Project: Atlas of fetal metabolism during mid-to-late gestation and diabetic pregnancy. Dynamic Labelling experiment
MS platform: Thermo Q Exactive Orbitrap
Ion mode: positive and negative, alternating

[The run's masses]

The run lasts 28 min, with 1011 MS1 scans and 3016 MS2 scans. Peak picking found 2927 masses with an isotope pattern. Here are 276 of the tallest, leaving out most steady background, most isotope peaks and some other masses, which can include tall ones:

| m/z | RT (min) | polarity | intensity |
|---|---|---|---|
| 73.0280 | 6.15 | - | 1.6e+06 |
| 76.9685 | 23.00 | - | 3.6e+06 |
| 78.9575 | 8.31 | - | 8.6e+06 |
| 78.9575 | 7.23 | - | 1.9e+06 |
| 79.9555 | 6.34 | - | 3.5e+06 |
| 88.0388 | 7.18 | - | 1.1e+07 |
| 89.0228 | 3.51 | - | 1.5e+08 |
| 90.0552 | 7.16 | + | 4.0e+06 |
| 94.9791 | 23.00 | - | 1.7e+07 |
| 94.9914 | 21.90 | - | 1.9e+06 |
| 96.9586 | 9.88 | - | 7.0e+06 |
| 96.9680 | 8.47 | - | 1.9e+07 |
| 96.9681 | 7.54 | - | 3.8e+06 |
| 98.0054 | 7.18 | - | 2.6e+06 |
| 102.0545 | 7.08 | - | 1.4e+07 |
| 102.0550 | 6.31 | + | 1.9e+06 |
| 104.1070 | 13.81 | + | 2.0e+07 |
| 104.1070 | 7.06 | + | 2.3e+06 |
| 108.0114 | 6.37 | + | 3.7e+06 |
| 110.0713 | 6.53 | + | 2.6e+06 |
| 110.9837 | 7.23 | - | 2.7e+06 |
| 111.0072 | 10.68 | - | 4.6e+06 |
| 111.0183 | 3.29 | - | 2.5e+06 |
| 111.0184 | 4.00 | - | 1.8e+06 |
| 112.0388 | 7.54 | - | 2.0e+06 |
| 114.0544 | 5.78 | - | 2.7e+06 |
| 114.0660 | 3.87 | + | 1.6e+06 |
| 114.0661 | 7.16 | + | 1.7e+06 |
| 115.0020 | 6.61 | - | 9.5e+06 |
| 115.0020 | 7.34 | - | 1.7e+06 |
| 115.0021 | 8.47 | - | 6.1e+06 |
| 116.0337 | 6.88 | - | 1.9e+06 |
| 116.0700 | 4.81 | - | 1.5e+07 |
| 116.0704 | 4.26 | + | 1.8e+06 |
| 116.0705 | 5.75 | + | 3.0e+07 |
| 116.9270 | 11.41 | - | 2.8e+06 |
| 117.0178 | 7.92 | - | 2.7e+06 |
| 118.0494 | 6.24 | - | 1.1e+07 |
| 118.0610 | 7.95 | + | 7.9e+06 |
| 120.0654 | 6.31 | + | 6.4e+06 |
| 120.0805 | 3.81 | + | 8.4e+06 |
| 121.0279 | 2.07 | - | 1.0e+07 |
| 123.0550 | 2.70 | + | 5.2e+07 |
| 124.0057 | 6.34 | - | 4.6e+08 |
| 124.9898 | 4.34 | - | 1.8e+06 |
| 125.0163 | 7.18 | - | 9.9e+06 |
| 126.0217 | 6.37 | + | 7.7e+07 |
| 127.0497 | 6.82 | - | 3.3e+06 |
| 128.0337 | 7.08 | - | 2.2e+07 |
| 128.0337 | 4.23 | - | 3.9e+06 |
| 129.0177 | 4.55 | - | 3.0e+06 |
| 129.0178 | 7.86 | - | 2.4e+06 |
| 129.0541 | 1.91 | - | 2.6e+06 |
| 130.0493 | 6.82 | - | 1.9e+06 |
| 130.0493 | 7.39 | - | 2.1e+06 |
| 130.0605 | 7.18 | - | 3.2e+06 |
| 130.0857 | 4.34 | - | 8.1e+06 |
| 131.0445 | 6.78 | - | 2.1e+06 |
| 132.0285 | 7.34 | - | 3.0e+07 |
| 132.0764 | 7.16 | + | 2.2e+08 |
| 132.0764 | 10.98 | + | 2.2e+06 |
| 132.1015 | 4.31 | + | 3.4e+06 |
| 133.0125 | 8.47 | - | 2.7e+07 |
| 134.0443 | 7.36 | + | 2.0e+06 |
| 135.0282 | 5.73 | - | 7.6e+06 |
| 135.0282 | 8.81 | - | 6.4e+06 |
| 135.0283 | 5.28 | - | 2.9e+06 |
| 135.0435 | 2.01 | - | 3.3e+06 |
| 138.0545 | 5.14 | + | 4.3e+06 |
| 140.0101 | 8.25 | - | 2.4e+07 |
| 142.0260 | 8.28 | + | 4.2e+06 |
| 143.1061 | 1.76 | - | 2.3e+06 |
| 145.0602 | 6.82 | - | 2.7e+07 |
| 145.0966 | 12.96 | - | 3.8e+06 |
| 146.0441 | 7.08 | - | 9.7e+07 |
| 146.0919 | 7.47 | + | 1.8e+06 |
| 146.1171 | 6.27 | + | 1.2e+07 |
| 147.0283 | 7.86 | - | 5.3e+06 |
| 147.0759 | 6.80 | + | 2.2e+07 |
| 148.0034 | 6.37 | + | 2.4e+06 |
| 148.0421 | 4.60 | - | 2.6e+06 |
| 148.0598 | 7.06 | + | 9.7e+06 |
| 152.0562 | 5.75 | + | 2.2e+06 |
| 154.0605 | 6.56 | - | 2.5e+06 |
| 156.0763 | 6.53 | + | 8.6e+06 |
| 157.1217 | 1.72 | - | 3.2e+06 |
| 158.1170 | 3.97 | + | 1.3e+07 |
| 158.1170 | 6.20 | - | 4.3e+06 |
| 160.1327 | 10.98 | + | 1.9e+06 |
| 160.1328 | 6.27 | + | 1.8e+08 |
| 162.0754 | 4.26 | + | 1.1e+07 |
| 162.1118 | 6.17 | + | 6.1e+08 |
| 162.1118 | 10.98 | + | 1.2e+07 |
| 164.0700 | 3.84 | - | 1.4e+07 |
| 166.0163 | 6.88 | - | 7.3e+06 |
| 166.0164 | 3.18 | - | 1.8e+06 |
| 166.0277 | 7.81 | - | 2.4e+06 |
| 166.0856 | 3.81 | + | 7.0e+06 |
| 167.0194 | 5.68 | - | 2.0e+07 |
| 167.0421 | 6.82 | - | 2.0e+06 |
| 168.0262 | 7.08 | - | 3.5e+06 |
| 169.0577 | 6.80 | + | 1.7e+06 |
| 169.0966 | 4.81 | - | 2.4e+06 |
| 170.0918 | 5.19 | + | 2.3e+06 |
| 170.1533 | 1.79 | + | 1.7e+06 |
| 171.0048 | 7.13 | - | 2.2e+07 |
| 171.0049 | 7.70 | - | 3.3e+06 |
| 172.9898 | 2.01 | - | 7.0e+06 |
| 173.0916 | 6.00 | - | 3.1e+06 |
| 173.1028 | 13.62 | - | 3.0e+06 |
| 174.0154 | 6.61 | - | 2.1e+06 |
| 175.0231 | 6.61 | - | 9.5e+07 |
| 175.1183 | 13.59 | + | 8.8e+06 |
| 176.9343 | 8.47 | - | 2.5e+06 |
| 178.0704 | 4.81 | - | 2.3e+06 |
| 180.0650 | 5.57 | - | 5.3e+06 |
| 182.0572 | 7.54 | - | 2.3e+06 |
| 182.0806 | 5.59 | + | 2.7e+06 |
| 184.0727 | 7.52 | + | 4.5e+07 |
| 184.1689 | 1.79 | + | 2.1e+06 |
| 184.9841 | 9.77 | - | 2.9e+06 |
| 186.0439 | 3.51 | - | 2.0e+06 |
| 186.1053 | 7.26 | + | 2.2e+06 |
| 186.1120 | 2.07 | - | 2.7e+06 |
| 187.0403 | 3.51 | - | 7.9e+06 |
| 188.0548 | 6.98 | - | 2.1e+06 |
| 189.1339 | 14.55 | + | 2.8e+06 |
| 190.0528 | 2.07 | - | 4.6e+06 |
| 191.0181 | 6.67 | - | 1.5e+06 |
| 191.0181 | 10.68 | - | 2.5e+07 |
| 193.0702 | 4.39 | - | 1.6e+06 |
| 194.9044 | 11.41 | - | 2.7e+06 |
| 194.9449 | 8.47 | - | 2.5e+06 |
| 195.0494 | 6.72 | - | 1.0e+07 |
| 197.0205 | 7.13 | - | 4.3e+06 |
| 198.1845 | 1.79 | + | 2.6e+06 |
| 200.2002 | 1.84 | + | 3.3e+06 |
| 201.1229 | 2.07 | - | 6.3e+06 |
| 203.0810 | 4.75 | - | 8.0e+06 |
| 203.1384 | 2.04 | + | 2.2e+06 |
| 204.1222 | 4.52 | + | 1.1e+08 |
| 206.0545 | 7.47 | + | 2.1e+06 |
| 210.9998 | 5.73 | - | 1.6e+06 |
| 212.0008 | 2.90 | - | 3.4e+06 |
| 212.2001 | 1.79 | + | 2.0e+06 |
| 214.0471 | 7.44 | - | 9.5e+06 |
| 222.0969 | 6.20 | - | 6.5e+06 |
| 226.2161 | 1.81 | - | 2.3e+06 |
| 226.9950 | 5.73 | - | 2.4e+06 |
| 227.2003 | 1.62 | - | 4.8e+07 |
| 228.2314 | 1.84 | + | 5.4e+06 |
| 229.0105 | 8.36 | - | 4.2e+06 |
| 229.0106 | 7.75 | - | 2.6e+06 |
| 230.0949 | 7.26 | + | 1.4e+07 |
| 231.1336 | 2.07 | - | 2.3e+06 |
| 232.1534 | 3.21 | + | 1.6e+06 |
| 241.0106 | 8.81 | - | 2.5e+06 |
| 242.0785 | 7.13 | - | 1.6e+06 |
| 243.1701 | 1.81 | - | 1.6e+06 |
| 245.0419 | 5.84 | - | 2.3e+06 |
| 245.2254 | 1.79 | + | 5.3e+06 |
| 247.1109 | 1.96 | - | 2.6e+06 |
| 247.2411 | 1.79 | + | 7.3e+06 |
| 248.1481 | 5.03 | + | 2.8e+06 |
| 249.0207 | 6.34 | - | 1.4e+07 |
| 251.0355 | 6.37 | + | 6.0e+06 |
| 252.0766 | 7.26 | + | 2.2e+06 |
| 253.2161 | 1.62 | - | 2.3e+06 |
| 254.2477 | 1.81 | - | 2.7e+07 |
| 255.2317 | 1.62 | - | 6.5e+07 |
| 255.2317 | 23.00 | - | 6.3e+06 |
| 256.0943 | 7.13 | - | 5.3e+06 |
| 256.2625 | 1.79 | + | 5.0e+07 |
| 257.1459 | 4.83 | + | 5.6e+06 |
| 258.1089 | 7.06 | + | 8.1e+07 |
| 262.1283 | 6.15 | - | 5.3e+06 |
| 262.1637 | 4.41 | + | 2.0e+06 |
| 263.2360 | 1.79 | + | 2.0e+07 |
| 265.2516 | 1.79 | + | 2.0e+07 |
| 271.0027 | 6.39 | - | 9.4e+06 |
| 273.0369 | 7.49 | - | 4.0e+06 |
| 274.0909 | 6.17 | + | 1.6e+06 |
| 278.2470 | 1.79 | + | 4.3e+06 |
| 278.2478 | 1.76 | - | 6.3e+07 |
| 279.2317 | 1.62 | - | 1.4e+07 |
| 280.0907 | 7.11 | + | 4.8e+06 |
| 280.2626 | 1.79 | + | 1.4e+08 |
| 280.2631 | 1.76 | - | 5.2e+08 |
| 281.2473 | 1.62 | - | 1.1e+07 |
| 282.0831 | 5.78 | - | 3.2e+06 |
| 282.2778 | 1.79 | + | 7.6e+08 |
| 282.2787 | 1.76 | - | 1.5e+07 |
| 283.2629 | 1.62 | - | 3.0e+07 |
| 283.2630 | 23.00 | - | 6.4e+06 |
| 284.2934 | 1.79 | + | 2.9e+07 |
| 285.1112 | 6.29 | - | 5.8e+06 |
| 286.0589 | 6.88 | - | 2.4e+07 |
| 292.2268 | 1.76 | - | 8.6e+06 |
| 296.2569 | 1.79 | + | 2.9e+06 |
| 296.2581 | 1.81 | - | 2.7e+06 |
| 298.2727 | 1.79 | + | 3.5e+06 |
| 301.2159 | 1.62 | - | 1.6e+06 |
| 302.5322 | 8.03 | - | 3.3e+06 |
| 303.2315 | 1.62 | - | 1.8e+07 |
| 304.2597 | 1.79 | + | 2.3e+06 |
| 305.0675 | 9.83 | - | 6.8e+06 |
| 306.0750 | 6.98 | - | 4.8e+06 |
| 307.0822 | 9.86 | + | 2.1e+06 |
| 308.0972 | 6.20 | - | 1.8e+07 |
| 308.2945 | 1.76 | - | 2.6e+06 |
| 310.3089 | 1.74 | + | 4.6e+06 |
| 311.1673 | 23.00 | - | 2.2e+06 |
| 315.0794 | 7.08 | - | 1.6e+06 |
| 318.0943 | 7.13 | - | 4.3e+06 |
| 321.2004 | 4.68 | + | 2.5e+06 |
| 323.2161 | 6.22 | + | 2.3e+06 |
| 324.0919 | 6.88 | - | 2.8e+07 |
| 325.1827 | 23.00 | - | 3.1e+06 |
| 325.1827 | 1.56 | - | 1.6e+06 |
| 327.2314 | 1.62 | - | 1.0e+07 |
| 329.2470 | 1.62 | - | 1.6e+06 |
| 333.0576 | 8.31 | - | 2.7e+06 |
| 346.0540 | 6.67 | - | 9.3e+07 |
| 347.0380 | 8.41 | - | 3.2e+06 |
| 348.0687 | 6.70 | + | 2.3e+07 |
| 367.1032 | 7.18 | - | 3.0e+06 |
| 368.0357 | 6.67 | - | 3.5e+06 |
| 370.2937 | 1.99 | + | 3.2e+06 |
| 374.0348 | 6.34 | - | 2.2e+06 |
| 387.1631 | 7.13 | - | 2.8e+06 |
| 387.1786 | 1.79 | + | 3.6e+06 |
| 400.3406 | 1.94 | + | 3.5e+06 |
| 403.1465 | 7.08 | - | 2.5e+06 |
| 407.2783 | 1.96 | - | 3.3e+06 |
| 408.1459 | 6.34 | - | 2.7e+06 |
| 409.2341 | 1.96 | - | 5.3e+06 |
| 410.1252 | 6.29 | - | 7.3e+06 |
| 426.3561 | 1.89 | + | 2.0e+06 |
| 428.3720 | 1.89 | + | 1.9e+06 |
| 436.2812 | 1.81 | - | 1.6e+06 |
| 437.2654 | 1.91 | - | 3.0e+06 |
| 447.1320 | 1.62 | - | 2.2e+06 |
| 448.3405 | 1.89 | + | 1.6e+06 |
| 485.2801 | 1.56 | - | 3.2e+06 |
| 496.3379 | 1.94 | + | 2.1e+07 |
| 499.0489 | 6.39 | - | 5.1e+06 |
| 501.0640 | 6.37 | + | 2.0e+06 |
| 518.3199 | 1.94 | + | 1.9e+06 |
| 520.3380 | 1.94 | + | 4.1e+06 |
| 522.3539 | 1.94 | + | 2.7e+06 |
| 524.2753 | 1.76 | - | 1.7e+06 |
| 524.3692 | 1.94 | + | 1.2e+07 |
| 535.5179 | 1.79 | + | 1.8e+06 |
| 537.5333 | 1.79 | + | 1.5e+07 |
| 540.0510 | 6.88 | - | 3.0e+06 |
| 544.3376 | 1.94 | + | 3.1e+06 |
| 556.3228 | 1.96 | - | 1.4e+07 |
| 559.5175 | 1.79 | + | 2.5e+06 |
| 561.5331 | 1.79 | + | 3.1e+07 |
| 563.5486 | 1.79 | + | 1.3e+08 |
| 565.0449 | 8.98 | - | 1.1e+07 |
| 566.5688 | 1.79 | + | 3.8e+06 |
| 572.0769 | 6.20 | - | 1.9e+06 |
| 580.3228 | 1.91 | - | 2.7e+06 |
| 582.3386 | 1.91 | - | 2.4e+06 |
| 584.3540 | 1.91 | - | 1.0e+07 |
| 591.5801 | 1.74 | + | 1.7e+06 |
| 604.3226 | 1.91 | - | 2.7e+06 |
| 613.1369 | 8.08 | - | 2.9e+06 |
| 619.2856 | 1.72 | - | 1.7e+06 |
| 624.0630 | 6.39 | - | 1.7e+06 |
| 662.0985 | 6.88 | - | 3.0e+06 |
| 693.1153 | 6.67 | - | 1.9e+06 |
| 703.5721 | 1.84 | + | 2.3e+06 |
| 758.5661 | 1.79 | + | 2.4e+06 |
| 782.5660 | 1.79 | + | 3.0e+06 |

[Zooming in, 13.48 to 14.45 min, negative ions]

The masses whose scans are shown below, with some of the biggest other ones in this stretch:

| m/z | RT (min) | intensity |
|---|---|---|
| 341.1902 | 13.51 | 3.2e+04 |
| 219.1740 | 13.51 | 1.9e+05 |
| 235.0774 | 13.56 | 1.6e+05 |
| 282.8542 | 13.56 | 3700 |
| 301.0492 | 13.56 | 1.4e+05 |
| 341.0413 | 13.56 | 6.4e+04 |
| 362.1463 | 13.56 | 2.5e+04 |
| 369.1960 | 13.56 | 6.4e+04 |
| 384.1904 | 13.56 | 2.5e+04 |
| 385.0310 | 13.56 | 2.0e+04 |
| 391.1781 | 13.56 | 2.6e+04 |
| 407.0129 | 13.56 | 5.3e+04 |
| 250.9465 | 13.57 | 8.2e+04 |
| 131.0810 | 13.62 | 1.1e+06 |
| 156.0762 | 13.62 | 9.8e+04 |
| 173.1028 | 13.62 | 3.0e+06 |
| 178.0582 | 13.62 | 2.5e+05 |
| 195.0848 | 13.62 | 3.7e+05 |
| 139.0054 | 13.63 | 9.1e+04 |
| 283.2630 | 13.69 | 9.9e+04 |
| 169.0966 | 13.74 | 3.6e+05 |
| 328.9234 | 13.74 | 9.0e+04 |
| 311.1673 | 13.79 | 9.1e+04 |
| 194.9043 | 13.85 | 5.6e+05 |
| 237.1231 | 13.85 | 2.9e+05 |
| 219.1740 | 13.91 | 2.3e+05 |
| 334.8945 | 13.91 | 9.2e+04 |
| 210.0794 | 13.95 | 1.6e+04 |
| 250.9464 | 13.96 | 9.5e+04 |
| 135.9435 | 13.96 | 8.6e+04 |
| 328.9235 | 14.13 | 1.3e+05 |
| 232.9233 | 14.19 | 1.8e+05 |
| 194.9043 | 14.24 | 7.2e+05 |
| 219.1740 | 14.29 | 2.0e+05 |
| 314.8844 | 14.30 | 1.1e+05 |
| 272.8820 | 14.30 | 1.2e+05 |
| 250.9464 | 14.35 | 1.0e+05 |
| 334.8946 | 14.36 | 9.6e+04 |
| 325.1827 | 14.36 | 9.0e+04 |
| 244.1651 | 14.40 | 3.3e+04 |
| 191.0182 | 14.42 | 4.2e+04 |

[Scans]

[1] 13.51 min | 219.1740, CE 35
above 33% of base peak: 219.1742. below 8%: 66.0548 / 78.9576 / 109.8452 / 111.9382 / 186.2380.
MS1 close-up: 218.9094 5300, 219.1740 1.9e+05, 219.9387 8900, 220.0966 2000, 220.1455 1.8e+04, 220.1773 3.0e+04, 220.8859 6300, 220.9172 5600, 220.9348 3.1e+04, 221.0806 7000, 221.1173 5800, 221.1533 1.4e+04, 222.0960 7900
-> Tentative composition C15H23O-.

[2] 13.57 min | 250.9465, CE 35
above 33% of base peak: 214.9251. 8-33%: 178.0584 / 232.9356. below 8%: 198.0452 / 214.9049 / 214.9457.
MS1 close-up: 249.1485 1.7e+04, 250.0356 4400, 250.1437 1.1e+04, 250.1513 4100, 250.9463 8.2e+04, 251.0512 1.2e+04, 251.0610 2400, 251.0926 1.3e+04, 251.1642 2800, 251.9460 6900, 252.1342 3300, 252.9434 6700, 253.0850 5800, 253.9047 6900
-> Likely inorganic or metal-containing ion.

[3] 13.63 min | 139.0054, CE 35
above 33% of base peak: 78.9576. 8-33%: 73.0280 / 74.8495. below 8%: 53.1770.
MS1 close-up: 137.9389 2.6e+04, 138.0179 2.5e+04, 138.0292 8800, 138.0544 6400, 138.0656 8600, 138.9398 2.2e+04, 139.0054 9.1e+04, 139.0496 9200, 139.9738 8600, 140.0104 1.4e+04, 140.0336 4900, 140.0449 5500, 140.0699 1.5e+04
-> Likely inorganic or metal-containing ion. A better scan would help confirm this.

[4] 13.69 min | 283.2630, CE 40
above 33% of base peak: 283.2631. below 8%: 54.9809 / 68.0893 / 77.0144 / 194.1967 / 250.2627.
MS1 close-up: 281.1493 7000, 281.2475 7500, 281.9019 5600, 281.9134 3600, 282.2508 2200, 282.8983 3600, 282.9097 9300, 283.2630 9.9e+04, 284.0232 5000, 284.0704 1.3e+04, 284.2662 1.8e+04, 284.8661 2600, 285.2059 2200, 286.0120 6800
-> Composition C18H35O2-; not identified further.

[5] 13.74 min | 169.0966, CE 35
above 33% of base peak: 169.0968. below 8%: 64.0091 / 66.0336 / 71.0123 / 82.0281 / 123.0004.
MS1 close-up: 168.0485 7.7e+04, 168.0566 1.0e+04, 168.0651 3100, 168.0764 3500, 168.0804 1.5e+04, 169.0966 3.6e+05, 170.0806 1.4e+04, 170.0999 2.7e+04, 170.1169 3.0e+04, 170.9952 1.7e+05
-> Composition C8H13N2O2-; not identified further. A better scan would help confirm this.

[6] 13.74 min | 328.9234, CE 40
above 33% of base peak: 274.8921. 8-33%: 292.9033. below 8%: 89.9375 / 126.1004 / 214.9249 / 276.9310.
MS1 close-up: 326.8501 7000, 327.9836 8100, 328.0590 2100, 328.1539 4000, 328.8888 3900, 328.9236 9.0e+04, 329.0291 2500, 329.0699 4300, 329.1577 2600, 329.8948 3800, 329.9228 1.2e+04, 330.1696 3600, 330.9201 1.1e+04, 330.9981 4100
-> Likely inorganic or metal-containing ion.

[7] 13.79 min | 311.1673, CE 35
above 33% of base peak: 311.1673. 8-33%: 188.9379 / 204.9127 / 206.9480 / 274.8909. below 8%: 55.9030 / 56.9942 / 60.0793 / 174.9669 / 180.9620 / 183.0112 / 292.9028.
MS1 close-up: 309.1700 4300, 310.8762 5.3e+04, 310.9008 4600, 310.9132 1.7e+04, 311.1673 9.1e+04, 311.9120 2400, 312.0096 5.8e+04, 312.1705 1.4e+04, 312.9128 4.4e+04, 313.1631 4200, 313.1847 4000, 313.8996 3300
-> Ion C17H27O3S-, likely [M-H]- of C17H28O3S; structure open.

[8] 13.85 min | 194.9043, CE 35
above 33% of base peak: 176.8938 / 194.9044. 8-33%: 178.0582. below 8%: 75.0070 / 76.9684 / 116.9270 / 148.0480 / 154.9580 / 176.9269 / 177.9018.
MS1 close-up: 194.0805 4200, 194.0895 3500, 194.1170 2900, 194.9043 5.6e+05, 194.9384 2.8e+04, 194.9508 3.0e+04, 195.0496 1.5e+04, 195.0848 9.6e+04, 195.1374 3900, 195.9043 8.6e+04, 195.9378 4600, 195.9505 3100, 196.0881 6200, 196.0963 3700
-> Likely inorganic or metal-containing ion.

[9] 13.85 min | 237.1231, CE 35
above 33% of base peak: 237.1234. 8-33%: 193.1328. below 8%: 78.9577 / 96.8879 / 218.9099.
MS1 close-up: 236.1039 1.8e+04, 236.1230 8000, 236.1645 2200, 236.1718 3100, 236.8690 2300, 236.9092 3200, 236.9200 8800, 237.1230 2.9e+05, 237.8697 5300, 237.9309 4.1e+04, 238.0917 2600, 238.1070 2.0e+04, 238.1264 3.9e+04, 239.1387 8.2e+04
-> Tentative composition C12H17N2O3-. A better scan would help confirm this.

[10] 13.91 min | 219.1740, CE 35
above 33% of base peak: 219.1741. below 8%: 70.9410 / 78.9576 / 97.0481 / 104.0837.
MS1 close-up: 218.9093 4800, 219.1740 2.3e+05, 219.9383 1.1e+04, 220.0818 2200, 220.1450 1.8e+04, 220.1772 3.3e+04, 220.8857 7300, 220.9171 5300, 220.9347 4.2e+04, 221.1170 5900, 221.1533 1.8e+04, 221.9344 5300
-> Tentative composition C15H23O-.

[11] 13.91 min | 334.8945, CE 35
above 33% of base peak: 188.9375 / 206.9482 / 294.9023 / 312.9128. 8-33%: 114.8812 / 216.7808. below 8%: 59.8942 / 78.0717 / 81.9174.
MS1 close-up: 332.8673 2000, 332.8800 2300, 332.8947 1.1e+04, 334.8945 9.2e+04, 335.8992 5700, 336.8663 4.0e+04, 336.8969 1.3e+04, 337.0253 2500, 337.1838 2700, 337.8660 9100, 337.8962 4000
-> Likely inorganic or metal-containing ion.

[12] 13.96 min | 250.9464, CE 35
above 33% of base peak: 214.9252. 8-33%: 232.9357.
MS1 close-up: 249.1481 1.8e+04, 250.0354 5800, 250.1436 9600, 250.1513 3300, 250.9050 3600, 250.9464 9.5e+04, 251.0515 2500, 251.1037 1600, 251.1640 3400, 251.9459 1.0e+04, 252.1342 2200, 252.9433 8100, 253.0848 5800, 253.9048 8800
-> Likely inorganic or metal-containing ion.

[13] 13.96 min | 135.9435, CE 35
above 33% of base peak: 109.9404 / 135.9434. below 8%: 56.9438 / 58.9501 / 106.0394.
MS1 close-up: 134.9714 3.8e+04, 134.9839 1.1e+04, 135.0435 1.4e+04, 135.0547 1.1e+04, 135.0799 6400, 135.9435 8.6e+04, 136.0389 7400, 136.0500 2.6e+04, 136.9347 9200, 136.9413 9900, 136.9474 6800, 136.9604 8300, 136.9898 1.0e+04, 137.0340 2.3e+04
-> Likely inorganic or metal-containing ion.

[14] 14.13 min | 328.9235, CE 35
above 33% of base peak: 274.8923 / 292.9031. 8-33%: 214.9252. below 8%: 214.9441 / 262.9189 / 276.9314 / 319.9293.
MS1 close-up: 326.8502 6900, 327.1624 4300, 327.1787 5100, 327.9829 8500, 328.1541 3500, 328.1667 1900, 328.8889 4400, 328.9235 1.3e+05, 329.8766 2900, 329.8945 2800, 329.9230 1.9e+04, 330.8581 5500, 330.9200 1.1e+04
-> Likely inorganic or metal-containing ion.

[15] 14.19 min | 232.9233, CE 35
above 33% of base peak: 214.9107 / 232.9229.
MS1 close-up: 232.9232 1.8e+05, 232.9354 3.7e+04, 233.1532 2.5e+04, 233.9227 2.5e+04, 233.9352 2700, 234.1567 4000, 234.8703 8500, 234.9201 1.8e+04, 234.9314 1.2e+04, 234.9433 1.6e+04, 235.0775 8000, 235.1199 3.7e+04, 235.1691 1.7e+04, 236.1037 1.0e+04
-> Likely inorganic or metal-containing ion.

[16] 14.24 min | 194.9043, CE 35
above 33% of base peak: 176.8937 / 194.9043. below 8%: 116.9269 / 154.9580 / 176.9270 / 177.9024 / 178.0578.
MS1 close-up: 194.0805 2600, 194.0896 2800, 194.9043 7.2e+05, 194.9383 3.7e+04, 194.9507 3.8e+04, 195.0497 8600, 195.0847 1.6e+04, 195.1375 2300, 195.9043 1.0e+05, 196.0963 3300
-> Likely inorganic or metal-containing ion.

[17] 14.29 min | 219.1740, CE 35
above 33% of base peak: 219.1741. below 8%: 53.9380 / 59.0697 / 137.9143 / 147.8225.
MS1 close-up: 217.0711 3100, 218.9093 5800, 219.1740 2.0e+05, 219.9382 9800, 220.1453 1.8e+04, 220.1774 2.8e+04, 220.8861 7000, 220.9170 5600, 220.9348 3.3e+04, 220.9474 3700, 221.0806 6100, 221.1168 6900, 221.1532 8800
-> Tentative composition C15H23O-.

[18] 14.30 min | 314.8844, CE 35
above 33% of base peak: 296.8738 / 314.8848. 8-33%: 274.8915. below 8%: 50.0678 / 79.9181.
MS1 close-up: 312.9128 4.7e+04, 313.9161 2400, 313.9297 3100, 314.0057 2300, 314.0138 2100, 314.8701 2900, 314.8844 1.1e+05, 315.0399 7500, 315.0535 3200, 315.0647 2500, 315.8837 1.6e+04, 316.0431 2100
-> Likely inorganic or metal-containing ion.

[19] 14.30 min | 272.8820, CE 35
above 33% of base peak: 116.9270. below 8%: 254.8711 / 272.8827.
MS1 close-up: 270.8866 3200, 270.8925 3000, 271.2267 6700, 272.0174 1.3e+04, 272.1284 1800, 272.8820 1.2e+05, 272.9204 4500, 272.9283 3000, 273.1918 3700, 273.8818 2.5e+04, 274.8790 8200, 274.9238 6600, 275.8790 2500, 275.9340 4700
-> Likely inorganic or metal-containing ion. A better scan would help confirm this.

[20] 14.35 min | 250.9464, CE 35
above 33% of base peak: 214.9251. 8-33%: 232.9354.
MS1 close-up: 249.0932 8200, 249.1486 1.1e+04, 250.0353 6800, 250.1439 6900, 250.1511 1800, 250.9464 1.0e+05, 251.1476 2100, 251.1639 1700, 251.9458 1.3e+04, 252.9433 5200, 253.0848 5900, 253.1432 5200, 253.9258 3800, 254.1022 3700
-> Likely inorganic or metal-containing ion. A better scan would help confirm this.

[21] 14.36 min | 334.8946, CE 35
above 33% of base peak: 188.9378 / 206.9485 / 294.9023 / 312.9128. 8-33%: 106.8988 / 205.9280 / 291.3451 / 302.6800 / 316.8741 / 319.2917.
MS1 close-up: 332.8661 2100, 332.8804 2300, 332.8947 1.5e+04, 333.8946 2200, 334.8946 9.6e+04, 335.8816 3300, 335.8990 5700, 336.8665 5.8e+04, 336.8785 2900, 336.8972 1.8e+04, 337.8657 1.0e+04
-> Likely inorganic or metal-containing ion.

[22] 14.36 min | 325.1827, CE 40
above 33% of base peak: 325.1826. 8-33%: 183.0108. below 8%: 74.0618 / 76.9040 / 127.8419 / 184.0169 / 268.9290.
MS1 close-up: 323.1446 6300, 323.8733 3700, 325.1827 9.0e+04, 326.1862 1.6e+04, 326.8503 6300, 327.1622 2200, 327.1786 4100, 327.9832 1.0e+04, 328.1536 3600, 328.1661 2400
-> [M-H]- of C18H30O3S; a weak lead is Dodecylbenzenesulfonic acid, CCCCCCCCCCCCc1ccc(S(=O)(=O)O)cc1 or something close to it.

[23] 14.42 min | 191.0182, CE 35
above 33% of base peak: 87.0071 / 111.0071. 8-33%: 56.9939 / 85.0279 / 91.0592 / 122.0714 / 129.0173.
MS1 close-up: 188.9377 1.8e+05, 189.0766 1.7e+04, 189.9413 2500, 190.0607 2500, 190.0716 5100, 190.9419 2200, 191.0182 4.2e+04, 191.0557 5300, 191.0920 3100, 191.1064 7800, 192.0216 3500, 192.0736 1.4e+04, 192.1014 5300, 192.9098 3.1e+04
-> Composition C6H7O7-; not identified further. A better scan would help confirm this. Some main peaks are unassigned, so the spectrum may be mixed.

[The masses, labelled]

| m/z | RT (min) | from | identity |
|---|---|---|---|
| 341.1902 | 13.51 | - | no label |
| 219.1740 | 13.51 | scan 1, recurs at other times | tentatively C15H23O- (perhaps background, or a peak's tail) |
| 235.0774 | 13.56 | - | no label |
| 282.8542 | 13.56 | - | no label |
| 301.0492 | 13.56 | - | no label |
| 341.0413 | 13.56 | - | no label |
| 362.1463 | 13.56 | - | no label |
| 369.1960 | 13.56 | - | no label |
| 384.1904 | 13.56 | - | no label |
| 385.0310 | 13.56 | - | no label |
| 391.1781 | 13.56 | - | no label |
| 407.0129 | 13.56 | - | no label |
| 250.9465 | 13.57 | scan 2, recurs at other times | probably an inorganic or metal-containing ion (perhaps background, or a peak's tail) |
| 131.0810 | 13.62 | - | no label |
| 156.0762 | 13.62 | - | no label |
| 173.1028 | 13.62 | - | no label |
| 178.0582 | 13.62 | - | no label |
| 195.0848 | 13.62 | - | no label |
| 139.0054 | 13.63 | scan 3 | probably an inorganic or metal-containing ion |
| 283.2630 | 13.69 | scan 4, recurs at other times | probably C18H35O2- (perhaps background, or a peak's tail) |
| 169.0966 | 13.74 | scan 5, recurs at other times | probably C8H13N2O2- (perhaps background, or a peak's tail) |
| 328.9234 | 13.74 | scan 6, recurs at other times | probably an inorganic or metal-containing ion (perhaps background, or a peak's tail) |
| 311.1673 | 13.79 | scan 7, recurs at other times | probably C17H28O3S [M-H]- (perhaps background, or a peak's tail) |
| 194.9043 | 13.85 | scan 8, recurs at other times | probably an inorganic or metal-containing ion (perhaps background, or a peak's tail) |
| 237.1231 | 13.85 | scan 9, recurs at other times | tentatively C12H17N2O3- (perhaps background, or a peak's tail) |
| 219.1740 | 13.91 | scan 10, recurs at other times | tentatively C15H23O- (perhaps background, or a peak's tail) |
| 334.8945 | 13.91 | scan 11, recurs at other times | probably an inorganic or metal-containing ion (perhaps background, or a peak's tail) |
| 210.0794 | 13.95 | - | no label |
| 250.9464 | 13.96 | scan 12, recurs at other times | probably an inorganic or metal-containing ion (perhaps background, or a peak's tail) |
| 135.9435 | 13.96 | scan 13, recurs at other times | probably an inorganic or metal-containing ion (perhaps background, or a peak's tail) |
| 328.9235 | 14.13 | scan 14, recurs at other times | probably an inorganic or metal-containing ion (perhaps background, or a peak's tail) |
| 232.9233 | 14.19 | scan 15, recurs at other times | probably an inorganic or metal-containing ion (perhaps background, or a peak's tail) |
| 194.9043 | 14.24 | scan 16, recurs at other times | probably an inorganic or metal-containing ion (perhaps background, or a peak's tail) |
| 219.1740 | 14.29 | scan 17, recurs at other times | tentatively C15H23O- (perhaps background, or a peak's tail) |
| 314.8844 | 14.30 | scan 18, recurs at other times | probably an inorganic or metal-containing ion (perhaps background, or a peak's tail) |
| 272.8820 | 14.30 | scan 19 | probably an inorganic or metal-containing ion |
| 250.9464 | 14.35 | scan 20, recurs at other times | probably an inorganic or metal-containing ion (perhaps background, or a peak's tail) |
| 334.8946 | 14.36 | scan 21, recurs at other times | probably an inorganic or metal-containing ion (perhaps background, or a peak's tail) |
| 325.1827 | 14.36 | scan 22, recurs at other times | tentatively Dodecylbenzenesulfonic acid or an isomer, C18H30O3S [M-H]-, usually a lab contaminant (perhaps background, or a peak's tail) |
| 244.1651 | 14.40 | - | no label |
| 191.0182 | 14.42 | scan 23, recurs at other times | probably C6H7O7- (the spectrum may be mixed) (perhaps background, or a peak's tail) |